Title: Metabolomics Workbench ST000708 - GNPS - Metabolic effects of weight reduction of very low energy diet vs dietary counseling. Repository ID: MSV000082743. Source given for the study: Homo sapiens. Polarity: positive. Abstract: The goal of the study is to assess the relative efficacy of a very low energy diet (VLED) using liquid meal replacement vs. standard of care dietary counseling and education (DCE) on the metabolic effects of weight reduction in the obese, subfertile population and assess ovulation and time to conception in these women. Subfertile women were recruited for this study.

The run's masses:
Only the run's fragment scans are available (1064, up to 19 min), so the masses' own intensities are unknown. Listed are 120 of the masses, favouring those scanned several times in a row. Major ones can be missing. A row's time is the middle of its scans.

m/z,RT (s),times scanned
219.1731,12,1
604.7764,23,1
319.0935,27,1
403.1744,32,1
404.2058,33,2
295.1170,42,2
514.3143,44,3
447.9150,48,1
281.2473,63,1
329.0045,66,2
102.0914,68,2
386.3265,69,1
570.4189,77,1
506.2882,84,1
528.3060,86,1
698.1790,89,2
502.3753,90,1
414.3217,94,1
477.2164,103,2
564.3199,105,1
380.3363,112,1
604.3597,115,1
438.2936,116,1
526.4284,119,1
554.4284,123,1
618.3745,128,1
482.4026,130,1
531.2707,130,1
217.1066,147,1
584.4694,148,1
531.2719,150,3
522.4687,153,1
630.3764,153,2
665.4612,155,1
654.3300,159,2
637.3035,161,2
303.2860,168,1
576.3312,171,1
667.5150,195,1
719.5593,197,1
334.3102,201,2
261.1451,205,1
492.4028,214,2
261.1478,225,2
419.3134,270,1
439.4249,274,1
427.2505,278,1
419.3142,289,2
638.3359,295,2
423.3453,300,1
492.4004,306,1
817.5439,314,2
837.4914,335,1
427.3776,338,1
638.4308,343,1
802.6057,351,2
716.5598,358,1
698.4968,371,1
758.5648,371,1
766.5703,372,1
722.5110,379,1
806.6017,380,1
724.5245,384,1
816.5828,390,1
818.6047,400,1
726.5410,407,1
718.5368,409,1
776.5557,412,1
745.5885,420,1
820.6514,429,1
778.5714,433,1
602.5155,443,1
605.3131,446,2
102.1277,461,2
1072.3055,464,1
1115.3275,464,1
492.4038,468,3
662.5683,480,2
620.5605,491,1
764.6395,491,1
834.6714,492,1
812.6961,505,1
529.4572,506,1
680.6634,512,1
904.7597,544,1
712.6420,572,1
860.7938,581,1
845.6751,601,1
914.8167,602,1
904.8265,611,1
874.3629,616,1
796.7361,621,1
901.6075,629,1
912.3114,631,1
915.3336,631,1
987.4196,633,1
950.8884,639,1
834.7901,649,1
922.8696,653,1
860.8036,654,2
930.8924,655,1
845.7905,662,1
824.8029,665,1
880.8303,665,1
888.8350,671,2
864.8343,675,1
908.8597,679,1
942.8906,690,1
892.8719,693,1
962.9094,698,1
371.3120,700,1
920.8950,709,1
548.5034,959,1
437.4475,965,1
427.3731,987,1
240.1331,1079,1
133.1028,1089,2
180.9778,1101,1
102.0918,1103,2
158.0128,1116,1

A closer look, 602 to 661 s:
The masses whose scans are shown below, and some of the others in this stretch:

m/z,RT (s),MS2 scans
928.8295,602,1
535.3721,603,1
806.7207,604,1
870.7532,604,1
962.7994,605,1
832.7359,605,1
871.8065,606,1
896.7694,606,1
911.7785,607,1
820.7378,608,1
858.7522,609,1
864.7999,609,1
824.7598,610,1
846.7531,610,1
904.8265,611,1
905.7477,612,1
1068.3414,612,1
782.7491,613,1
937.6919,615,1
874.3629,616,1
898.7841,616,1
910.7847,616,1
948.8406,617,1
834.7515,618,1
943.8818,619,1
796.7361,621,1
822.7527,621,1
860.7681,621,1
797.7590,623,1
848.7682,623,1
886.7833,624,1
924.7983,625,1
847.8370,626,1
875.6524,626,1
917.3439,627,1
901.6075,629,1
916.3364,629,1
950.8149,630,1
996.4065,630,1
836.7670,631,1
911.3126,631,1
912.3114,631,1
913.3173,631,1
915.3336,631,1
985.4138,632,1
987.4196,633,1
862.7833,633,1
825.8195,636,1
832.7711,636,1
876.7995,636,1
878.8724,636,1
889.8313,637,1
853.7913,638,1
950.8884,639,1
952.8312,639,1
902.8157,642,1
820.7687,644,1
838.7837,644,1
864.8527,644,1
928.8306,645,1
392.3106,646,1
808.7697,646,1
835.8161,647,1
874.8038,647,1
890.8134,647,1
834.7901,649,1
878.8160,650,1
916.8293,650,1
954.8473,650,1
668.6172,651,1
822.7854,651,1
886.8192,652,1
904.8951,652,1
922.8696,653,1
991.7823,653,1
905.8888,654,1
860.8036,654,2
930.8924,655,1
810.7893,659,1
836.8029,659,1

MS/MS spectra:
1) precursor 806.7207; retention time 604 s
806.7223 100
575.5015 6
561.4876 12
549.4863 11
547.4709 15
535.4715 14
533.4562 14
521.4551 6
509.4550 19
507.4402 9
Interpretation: [M+NH4]+ of TG 47:2, C50H92O6 (rule-based lipid annotation). Only the total of carbons and double bonds is known.
Peaks: m/z 806.7223 precursor; m/z 575.5015 C37H67O4+; m/z 561.4876 C36H65O4+; m/z 549.4863 C35H65O4+; m/z 547.4709 C35H63O4+; m/z 535.4715 C34H63O4+; m/z 533.4562 C34H61O4+; m/z 521.4551 C33H61O4+; m/z 509.4550 C32H61O4+; m/z 507.4402 C32H59O4+

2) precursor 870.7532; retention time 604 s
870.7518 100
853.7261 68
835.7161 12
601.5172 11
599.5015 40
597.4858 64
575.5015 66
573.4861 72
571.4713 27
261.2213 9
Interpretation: [M+NH4]+ of TG 52:5, C55H96O6 (rule-based lipid annotation).
Peaks: m/z 870.7518 precursor; m/z 853.7261 C55H97O6+ (NH3 lost); m/z 835.7161 C55H95O5+ (H2O + NH3 lost); m/z 601.5172 C39H69O4+; m/z 599.5015 C39H67O4+; m/z 597.4858 C39H65O4+; m/z 575.5015 C37H67O4+; m/z 573.4861 C37H65O4+; m/z 571.4713 C37H63O4+; m/z 261.2213 C18H29O+

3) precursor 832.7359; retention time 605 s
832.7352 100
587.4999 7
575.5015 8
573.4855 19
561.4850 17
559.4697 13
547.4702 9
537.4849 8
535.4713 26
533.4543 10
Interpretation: [M+NH4]+ of TG 49:3, C52H94O6 (rule-based lipid annotation).
Peaks: m/z 832.7352 precursor; m/z 587.4999 C38H67O4+; m/z 575.5015 C37H67O4+; m/z 573.4855 C37H65O4+; m/z 561.4850 C36H65O4+; m/z 559.4697 C36H63O4+; m/z 547.4702 C35H63O4+; m/z 537.4849 C34H65O4+; m/z 535.4713 C34H63O4+; m/z 533.4543 C34H61O4+

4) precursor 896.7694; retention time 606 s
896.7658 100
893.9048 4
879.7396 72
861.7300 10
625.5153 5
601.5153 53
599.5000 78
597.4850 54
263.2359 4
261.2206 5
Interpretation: [M+NH4]+ of TG 54:6, C57H98O6 (rule-based lipid annotation). Sum composition; the individual chains are not resolved.
Peaks: m/z 896.7658 precursor; m/z 879.7396 C57H99O6+ (NH3 lost); m/z 861.7300 C57H97O5+ (H2O + NH3 lost); m/z 625.5153 C41H69O4+; m/z 601.5153 C39H69O4+; m/z 599.5000 C39H67O4+; m/z 597.4850 C39H65O4+; m/z 263.2359 C18H31O+; m/z 261.2206 C18H29O+

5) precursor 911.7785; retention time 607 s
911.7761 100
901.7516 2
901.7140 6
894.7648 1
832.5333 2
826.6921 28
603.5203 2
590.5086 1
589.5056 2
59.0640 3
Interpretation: Ion formula C57H103N2O6+; adduct and structure open. This ion alone may not settle the call.
Peaks: m/z 911.7761 precursor; m/z 826.6921 C52H92NO6+ (C5H11N lost)

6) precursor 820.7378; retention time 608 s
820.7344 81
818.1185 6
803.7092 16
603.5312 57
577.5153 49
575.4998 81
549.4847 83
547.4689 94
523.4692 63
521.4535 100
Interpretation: Lipid: TG 48:2 (C51H94O6, [M+NH4]+).
Peaks: m/z 820.7344 precursor; m/z 803.7092 C51H95O6+ (NH3 lost); m/z 603.5312 C39H71O4+; m/z 577.5153 C37H69O4+; m/z 575.4998 C37H67O4+; m/z 549.4847 C35H65O4+; m/z 547.4689 C35H63O4+; m/z 523.4692 C33H63O4+; m/z 521.4535 C33H61O4+

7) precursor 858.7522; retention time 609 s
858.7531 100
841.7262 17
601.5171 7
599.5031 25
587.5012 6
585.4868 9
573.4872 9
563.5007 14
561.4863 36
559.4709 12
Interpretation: triacylglycerol; TG 51:4; C54H96O6; [M+NH4]+.
Peaks: m/z 858.7531 precursor; m/z 841.7262 C54H97O6+ (NH3 lost); m/z 601.5171 C39H69O4+; m/z 599.5031 C39H67O4+; m/z 587.5012 C38H67O4+; m/z 585.4868 C38H65O4+; m/z 573.4872 C37H65O4+; m/z 563.5007 C36H67O4+; m/z 561.4863 C36H65O4+; m/z 559.4709 C36H63O4+

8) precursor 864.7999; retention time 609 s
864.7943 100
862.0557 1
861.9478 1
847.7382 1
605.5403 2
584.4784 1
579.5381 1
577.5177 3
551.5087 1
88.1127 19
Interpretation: Ion formula C54H106NO6+; adduct and structure open. Likely class: Glycerolipids.
Peaks: m/z 864.7943 precursor; m/z 579.5381 C37H71O4+; m/z 577.5177 C37H69O4+

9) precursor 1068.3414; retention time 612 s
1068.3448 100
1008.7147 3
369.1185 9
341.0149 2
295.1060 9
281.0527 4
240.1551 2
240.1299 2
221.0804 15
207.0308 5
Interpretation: Reads as siloxane background ion.

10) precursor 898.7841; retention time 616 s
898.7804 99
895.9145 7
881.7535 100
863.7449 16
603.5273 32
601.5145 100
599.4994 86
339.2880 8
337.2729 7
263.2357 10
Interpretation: Lipid: TG 54:5 (C57H100O6, [M+NH4]+). Sum composition; the individual chains are not resolved.
Peaks: m/z 898.7804 precursor; m/z 881.7535 C57H101O6+ (NH3 lost); m/z 863.7449 C57H99O5+ (H2O + NH3 lost); m/z 601.5145 C39H69O4+; m/z 599.4994 C39H67O4+; m/z 339.2880 C21H39O3+; m/z 337.2729 C21H37O3+; m/z 263.2357 C18H31O+

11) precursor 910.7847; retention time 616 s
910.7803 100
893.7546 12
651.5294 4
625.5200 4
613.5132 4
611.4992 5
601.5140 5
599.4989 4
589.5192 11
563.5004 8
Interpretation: Ion formula C58H104NO6+; adduct and structure open.
Peaks: m/z 910.7803 precursor; m/z 893.7546 C58H101O6+ (NH3 lost); m/z 651.5294 C43H71O4+; m/z 625.5200 C41H69O4+; m/z 611.4992 C40H67O4+; m/z 601.5140 C39H69O4+; m/z 599.4989 C39H67O4+; m/z 589.5192 C38H69O4+; m/z 563.5004 C36H67O4+

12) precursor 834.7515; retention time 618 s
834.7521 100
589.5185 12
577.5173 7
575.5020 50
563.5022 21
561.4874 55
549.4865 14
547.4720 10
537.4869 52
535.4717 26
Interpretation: Lipid: TG 49:2 (C52H96O6, [M+NH4]+).
Peaks: m/z 834.7521 precursor; m/z 589.5185 C38H69O4+; m/z 577.5173 C37H69O4+; m/z 575.5020 C37H67O4+; m/z 563.5022 C36H67O4+; m/z 561.4874 C36H65O4+; m/z 549.4865 C35H65O4+; m/z 547.4720 C35H63O4+; m/z 537.4869 C34H65O4+; m/z 535.4717 C34H63O4+

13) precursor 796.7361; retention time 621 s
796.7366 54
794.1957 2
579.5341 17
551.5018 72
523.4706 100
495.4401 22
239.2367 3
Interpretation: Lipid: TG 46:0 (C49H94O6, [M+NH4]+).
Peaks: m/z 796.7366 precursor; m/z 579.5341 C37H71O4+; m/z 551.5018 C35H67O4+; m/z 523.4706 C33H63O4+; m/z 495.4401 C31H59O4+

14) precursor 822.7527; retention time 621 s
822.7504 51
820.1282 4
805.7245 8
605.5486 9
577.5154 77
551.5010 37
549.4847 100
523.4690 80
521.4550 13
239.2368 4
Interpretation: [M+NH4]+ of TG 48:1, C51H96O6 (rule-based lipid annotation). Sum composition; the individual chains are not resolved.
Peaks: m/z 822.7504 precursor; m/z 805.7245 C51H97O6+ (NH3 lost); m/z 605.5486 C39H73O4+; m/z 577.5154 C37H69O4+; m/z 551.5010 C35H67O4+; m/z 549.4847 C35H65O4+; m/z 523.4690 C33H63O4+; m/z 521.4550 C33H61O4+; m/z 239.2368 C16H31O+

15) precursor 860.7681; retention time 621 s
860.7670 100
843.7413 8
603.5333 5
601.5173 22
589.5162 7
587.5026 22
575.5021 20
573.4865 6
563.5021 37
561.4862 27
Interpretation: triacylglycerol; TG 51:3; C54H98O6; [M+NH4]+. Only the total of carbons and double bonds is known.
Peaks: m/z 860.7670 precursor; m/z 843.7413 C54H99O6+ (NH3 lost); m/z 603.5333 C39H71O4+; m/z 601.5173 C39H69O4+; m/z 589.5162 C38H69O4+; m/z 587.5026 C38H67O4+; m/z 575.5021 C37H67O4+; m/z 573.4865 C37H65O4+; m/z 563.5021 C36H67O4+; m/z 561.4862 C36H65O4+

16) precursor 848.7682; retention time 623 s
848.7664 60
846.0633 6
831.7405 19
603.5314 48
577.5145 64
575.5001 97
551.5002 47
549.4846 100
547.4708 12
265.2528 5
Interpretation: triacylglycerol; TG 50:2; C53H98O6; [M+NH4]+.
Peaks: m/z 848.7664 precursor; m/z 831.7405 C53H99O6+ (NH3 lost); m/z 603.5314 C39H71O4+; m/z 577.5145 C37H69O4+; m/z 575.5001 C37H67O4+; m/z 551.5002 C35H67O4+; m/z 549.4846 C35H65O4+; m/z 547.4708 C35H63O4+; m/z 265.2528 C18H33O+

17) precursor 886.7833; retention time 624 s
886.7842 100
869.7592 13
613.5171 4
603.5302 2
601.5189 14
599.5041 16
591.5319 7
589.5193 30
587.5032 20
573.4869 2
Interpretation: Lipid: TG 53:4 (C56H100O6, [M+NH4]+).
Peaks: m/z 886.7842 precursor; m/z 869.7592 C56H101O6+ (NH3 lost); m/z 613.5171 C40H69O4+; m/z 603.5302 C39H71O4+; m/z 601.5189 C39H69O4+; m/z 599.5041 C39H67O4+; m/z 591.5319 C38H71O4+; m/z 589.5193 C38H69O4+; m/z 587.5032 C38H67O4+; m/z 573.4869 C37H65O4+

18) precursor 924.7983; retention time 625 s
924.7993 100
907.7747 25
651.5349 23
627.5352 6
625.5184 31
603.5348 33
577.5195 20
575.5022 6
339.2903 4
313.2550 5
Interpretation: [M+NH4]+ of TG 56:6, C59H102O6 (rule-based lipid annotation).
Peaks: m/z 924.7993 precursor; m/z 907.7747 C59H103O6+ (NH3 lost); m/z 651.5349 C43H71O4+; m/z 627.5352 C41H71O4+; m/z 625.5184 C41H69O4+; m/z 603.5348 C39H71O4+; m/z 577.5195 C37H69O4+; m/z 575.5022 C37H67O4+; m/z 339.2903 C21H39O3+

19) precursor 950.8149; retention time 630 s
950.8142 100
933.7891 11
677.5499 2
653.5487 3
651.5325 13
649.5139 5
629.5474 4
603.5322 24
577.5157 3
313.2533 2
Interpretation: triacylglycerol; TG 58:7; C61H104O6; [M+NH4]+. Sum composition; the individual chains are not resolved.
Peaks: m/z 950.8142 precursor; m/z 933.7891 C61H105O6+ (NH3 lost); m/z 677.5499 C45H73O4+; m/z 653.5487 C43H73O4+; m/z 651.5325 C43H71O4+; m/z 649.5139 C43H69O4+; m/z 629.5474 C41H73O4+; m/z 603.5322 C39H71O4+; m/z 577.5157 C37H69O4+; m/z 313.2533 C22H33O+

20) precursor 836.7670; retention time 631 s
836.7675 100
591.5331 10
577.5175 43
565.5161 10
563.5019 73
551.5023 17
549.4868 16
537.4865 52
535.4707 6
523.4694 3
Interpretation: Level 3: TG 49:1 | C52H98O6 | [M+NH4]+.
Peaks: m/z 836.7675 precursor; m/z 591.5331 C38H71O4+; m/z 577.5175 C37H69O4+; m/z 565.5161 C36H69O4+; m/z 563.5019 C36H67O4+; m/z 551.5023 C35H67O4+; m/z 549.4868 C35H65O4+; m/z 537.4865 C34H65O4+; m/z 535.4707 C34H63O4+; m/z 523.4694 C33H63O4+

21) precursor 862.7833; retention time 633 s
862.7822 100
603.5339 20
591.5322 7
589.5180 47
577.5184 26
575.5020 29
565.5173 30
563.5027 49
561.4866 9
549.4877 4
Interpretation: triacylglycerol; TG 51:2; C54H100O6; [M+NH4]+. Only the total of carbons and double bonds is known.
Peaks: m/z 862.7822 precursor; m/z 603.5339 C39H71O4+; m/z 591.5322 C38H71O4+; m/z 589.5180 C38H69O4+; m/z 577.5184 C37H69O4+; m/z 575.5020 C37H67O4+; m/z 565.5173 C36H69O4+; m/z 563.5027 C36H67O4+; m/z 561.4866 C36H65O4+; m/z 549.4877 C35H65O4+

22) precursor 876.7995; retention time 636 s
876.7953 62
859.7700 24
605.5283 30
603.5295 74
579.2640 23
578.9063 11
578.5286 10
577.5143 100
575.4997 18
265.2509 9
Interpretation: [M+NH4]+ of TG 52:2, C55H102O6 (rule-based lipid annotation).
Peaks: m/z 876.7953 precursor; m/z 859.7700 C55H103O6+ (NH3 lost); m/z 577.5143 C37H69O4+; m/z 575.4997 C37H67O4+; m/z 265.2509 C18H33O+

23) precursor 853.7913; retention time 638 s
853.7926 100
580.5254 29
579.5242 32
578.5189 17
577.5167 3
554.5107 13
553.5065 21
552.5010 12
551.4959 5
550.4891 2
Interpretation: Best ion formula, uncertain: C52H105N2O6+. This ion alone may not settle the call.
Peaks: m/z 853.7926 precursor; m/z 580.5254 C36H70NO4+; m/z 577.5167 C32H69N2O6+; m/z 554.5107 C34H68NO4+; m/z 552.5010 C34H66NO4+

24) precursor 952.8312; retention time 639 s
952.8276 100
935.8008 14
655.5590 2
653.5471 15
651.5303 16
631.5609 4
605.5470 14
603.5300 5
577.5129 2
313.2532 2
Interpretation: [M+NH4]+ of TG 58:6, C61H106O6 (rule-based lipid annotation).
Peaks: m/z 952.8276 precursor; m/z 935.8008 C61H107O6+ (NH3 lost); m/z 653.5471 C43H73O4+; m/z 651.5303 C43H71O4+; m/z 631.5609 C41H75O4+; m/z 605.5470 C39H73O4+; m/z 603.5300 C39H71O4+; m/z 313.2532 C22H33O+

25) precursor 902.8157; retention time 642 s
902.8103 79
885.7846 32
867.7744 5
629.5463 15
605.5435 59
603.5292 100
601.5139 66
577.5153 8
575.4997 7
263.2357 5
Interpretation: [M+NH4]+ of TG 54:3, C57H104O6 (rule-based lipid annotation).
Peaks: m/z 902.8103 precursor; m/z 885.7846 C57H105O6+ (NH3 lost); m/z 867.7744 C57H103O5+ (H2O + NH3 lost); m/z 629.5463 C41H73O4+; m/z 601.5139 C39H69O4+; m/z 577.5153 C37H69O4+; m/z 575.4997 C37H67O4+; m/z 263.2357 C18H31O+

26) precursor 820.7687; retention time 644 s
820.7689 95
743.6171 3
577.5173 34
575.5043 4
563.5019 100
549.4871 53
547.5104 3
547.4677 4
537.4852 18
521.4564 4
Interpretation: Best ion formula, uncertain: C52H102NO5+.
Peaks: m/z 820.7689 precursor; m/z 577.5173 C37H69O4+; m/z 563.5019 C36H67O4+; m/z 549.4871 C35H65O4+; m/z 537.4852 C34H65O4+

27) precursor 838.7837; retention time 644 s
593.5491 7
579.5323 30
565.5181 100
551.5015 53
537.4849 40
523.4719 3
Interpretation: triacylglycerol; TG 49:0; C52H100O6; [M+NH4]+.
Peaks: m/z 593.5491 C38H73O4+; m/z 579.5323 C37H71O4+; m/z 565.5181 C36H69O4+; m/z 551.5015 C35H67O4+; m/z 537.4849 C34H65O4+

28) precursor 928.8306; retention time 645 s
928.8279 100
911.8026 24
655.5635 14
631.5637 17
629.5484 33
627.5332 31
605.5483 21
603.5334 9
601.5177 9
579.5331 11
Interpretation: triacylglycerol; TG 56:4; C59H106O6; [M+NH4]+.
Peaks: m/z 928.8279 precursor; m/z 911.8026 C59H107O6+ (NH3 lost); m/z 655.5635 C43H75O4+; m/z 631.5637 C41H75O4+; m/z 629.5484 C41H73O4+; m/z 627.5332 C41H71O4+; m/z 605.5483 C39H73O4+; m/z 603.5334 C39H71O4+; m/z 601.5177 C39H69O4+; m/z 579.5331 C37H71O4+

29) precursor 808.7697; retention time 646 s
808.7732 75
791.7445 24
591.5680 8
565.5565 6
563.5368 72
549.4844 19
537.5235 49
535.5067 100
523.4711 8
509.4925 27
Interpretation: Ion C51H102NO5+, likely [M+NH4]+ of C51H98O5; structure open. Likely class: Glycerolipids.
Peaks: m/z 808.7732 precursor; m/z 791.7445 C51H99O5+ (NH3 lost); m/z 591.5680 C39H75O3+; m/z 565.5565 C37H73O3+; m/z 563.5368 C37H71O3+; m/z 537.5235 C35H69O3+; m/z 535.5067 C35H67O3+; m/z 523.4711 C33H63O4+; m/z 509.4925 C33H65O3+

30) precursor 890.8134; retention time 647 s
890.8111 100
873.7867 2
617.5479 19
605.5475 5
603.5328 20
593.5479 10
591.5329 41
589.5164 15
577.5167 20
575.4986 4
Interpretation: Lipid: TG 53:2 (C56H104O6, [M+NH4]+).
Peaks: m/z 890.8111 precursor; m/z 873.7867 C56H105O6+ (NH3 lost); m/z 617.5479 C40H73O4+; m/z 605.5475 C39H73O4+; m/z 603.5328 C39H71O4+; m/z 593.5479 C38H73O4+; m/z 591.5329 C38H71O4+; m/z 589.5164 C38H69O4+; m/z 577.5167 C37H69O4+; m/z 575.4986 C37H67O4+

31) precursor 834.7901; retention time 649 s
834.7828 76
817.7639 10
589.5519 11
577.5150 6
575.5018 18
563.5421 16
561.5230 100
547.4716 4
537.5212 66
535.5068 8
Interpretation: Tentative: TG O-50:2 (C53H100O5, [M+NH4]+).
Peaks: m/z 834.7828 precursor; m/z 563.5421 C37H71O3+; m/z 561.5230 C37H69O3+; m/z 537.5212 C35H69O3+; m/z 535.5068 C35H67O3+

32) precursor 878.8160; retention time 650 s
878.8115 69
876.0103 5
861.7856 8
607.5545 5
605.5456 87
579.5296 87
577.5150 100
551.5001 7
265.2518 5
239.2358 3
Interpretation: Level 3: TG 52:1 | C55H104O6 | [M+NH4]+.
Peaks: m/z 878.8115 precursor; m/z 861.7856 C55H105O6+ (NH3 lost); m/z 605.5456 C39H73O4+; m/z 577.5150 C37H69O4+; m/z 551.5001 C35H67O4+; m/z 265.2518 C18H33O+

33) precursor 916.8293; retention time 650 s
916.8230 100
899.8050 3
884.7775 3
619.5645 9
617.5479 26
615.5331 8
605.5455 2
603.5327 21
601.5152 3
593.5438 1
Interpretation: [M+NH4]+ of TG 55:3, C58H106O6 (rule-based lipid annotation).
Peaks: m/z 916.8230 precursor; m/z 899.8050 C58H107O6+ (NH3 lost); m/z 884.7775 C57H104O6+•; m/z 619.5645 C40H75O4+; m/z 617.5479 C40H73O4+; m/z 615.5331 C40H71O4+; m/z 605.5455 C39H73O4+; m/z 603.5327 C39H71O4+; m/z 601.5152 C39H69O4+

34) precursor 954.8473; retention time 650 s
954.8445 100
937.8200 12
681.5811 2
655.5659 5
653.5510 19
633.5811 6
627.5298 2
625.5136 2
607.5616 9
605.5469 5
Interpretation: [M+NH4]+ of TG 58:5, C61H108O6 (rule-based lipid annotation).
Peaks: m/z 954.8445 precursor; m/z 937.8200 C61H109O6+ (NH3 lost); m/z 681.5811 C45H77O4+; m/z 655.5659 C43H75O4+; m/z 653.5510 C43H73O4+; m/z 633.5811 C41H77O4+; m/z 627.5298 C41H71O4+; m/z 607.5616 C39H75O4+; m/z 605.5469 C39H73O4+

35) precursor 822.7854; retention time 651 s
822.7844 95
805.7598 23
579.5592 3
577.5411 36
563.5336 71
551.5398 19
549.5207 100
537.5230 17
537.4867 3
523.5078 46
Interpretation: Ion formula C52H104NO5+; adduct and structure open. Likely class: Glycerolipids.
Peaks: m/z 822.7844 precursor; m/z 805.7598 C52H101O5+ (NH3 lost); m/z 551.5398 C36H71O3+; m/z 549.5207 C36H69O3+; m/z 537.5230 C35H69O3+; m/z 523.5078 C34H67O3+

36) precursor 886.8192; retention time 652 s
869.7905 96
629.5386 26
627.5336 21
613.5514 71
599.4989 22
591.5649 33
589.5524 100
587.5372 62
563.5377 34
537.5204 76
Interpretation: Ion formula C57H108NO5+; adduct and structure open. Likely class: Glycerolipids.
Peaks: m/z 869.7905 C57H105O5+ (NH3 lost); m/z 629.5386 C40H71NO4+•; m/z 613.5514 C41H73O3+; m/z 589.5524 C39H73O3+; m/z 587.5372 C39H71O3+; m/z 563.5377 C37H71O3+; m/z 537.5204 C35H69O3+

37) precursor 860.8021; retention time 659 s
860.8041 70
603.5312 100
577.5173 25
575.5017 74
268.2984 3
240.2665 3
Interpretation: Ion C55H106NO5+, likely [M+NH4]+ of C55H102O5; structure open. Likely class: Glycerolipids.
Peaks: m/z 860.8041 precursor; m/z 603.5312 C39H71O4+; m/z 577.5173 C37H69O4+; m/z 575.5017 C37H67O4+

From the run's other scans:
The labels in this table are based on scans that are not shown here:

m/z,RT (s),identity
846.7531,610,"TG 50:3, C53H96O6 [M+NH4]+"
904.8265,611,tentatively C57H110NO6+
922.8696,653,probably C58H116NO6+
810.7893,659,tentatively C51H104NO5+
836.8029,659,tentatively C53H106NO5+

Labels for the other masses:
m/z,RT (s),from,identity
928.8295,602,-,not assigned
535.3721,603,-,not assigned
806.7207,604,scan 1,"TG 47:2, C50H92O6 [M+NH4]+"
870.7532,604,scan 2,"TG 52:5, C55H96O6 [M+NH4]+"
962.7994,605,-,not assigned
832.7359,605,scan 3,"TG 49:3, C52H94O6 [M+NH4]+"
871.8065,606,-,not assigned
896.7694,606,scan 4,"TG 54:6, C57H98O6 [M+NH4]+"
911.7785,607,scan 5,probably C57H103N2O6+
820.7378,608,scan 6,"TG 48:2, C51H94O6 [M+NH4]+"
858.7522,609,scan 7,"TG 51:4, C54H96O6 [M+NH4]+"
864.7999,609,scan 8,C54H106NO6+
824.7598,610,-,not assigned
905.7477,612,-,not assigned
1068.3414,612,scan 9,probably a siloxane background ion
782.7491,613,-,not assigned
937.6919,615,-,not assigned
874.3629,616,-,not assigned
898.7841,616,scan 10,"TG 54:5, C57H100O6 [M+NH4]+"
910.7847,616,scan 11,C58H104NO6+
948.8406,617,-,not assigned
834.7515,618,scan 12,"TG 49:2, C52H96O6 [M+NH4]+"
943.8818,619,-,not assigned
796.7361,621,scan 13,"TG 46:0, C49H94O6 [M+NH4]+"
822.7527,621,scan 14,"TG 48:1, C51H96O6 [M+NH4]+"
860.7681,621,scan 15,"TG 51:3, C54H98O6 [M+NH4]+"
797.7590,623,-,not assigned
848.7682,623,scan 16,"TG 50:2, C53H98O6 [M+NH4]+"
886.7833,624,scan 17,"TG 53:4, C56H100O6 [M+NH4]+"
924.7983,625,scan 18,"TG 56:6, C59H102O6 [M+NH4]+"
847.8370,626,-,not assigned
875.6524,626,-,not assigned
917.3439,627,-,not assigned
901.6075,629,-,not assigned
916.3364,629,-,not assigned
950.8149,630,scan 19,"TG 58:7, C61H104O6 [M+NH4]+"
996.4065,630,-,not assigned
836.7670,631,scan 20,"TG 49:1, C52H98O6 [M+NH4]+"
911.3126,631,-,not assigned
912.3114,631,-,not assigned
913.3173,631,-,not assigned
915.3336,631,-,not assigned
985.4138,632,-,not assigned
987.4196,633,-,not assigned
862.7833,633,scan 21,"TG 51:2, C54H100O6 [M+NH4]+"
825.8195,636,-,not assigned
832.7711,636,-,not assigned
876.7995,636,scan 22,"TG 52:2, C55H102O6 [M+NH4]+"
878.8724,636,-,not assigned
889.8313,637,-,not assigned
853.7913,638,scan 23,tentatively C52H105N2O6+
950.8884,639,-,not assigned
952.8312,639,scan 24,"TG 58:6, C61H106O6 [M+NH4]+"
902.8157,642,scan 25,"TG 54:3, C57H104O6 [M+NH4]+"
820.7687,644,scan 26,tentatively C52H102NO5+
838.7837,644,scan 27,"TG 49:0, C52H100O6 [M+NH4]+"
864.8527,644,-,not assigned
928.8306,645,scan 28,"TG 56:4, C59H106O6 [M+NH4]+"
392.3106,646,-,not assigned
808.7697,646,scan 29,probably C51H98O5 [M+NH4]+
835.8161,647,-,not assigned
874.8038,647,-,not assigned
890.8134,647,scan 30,"TG 53:2, C56H104O6 [M+NH4]+"
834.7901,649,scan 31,"tentatively TG O-50:2 or an isomer, C53H100O5 [M+NH4]+"
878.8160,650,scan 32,"TG 52:1, C55H104O6 [M+NH4]+"
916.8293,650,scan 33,"TG 55:3, C58H106O6 [M+NH4]+"
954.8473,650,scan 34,"TG 58:5, C61H108O6 [M+NH4]+"
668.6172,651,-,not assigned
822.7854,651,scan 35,C52H104NO5+
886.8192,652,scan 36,C57H108NO5+
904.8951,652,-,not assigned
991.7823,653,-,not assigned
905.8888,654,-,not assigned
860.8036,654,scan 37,probably C55H102O5 [M+NH4]+
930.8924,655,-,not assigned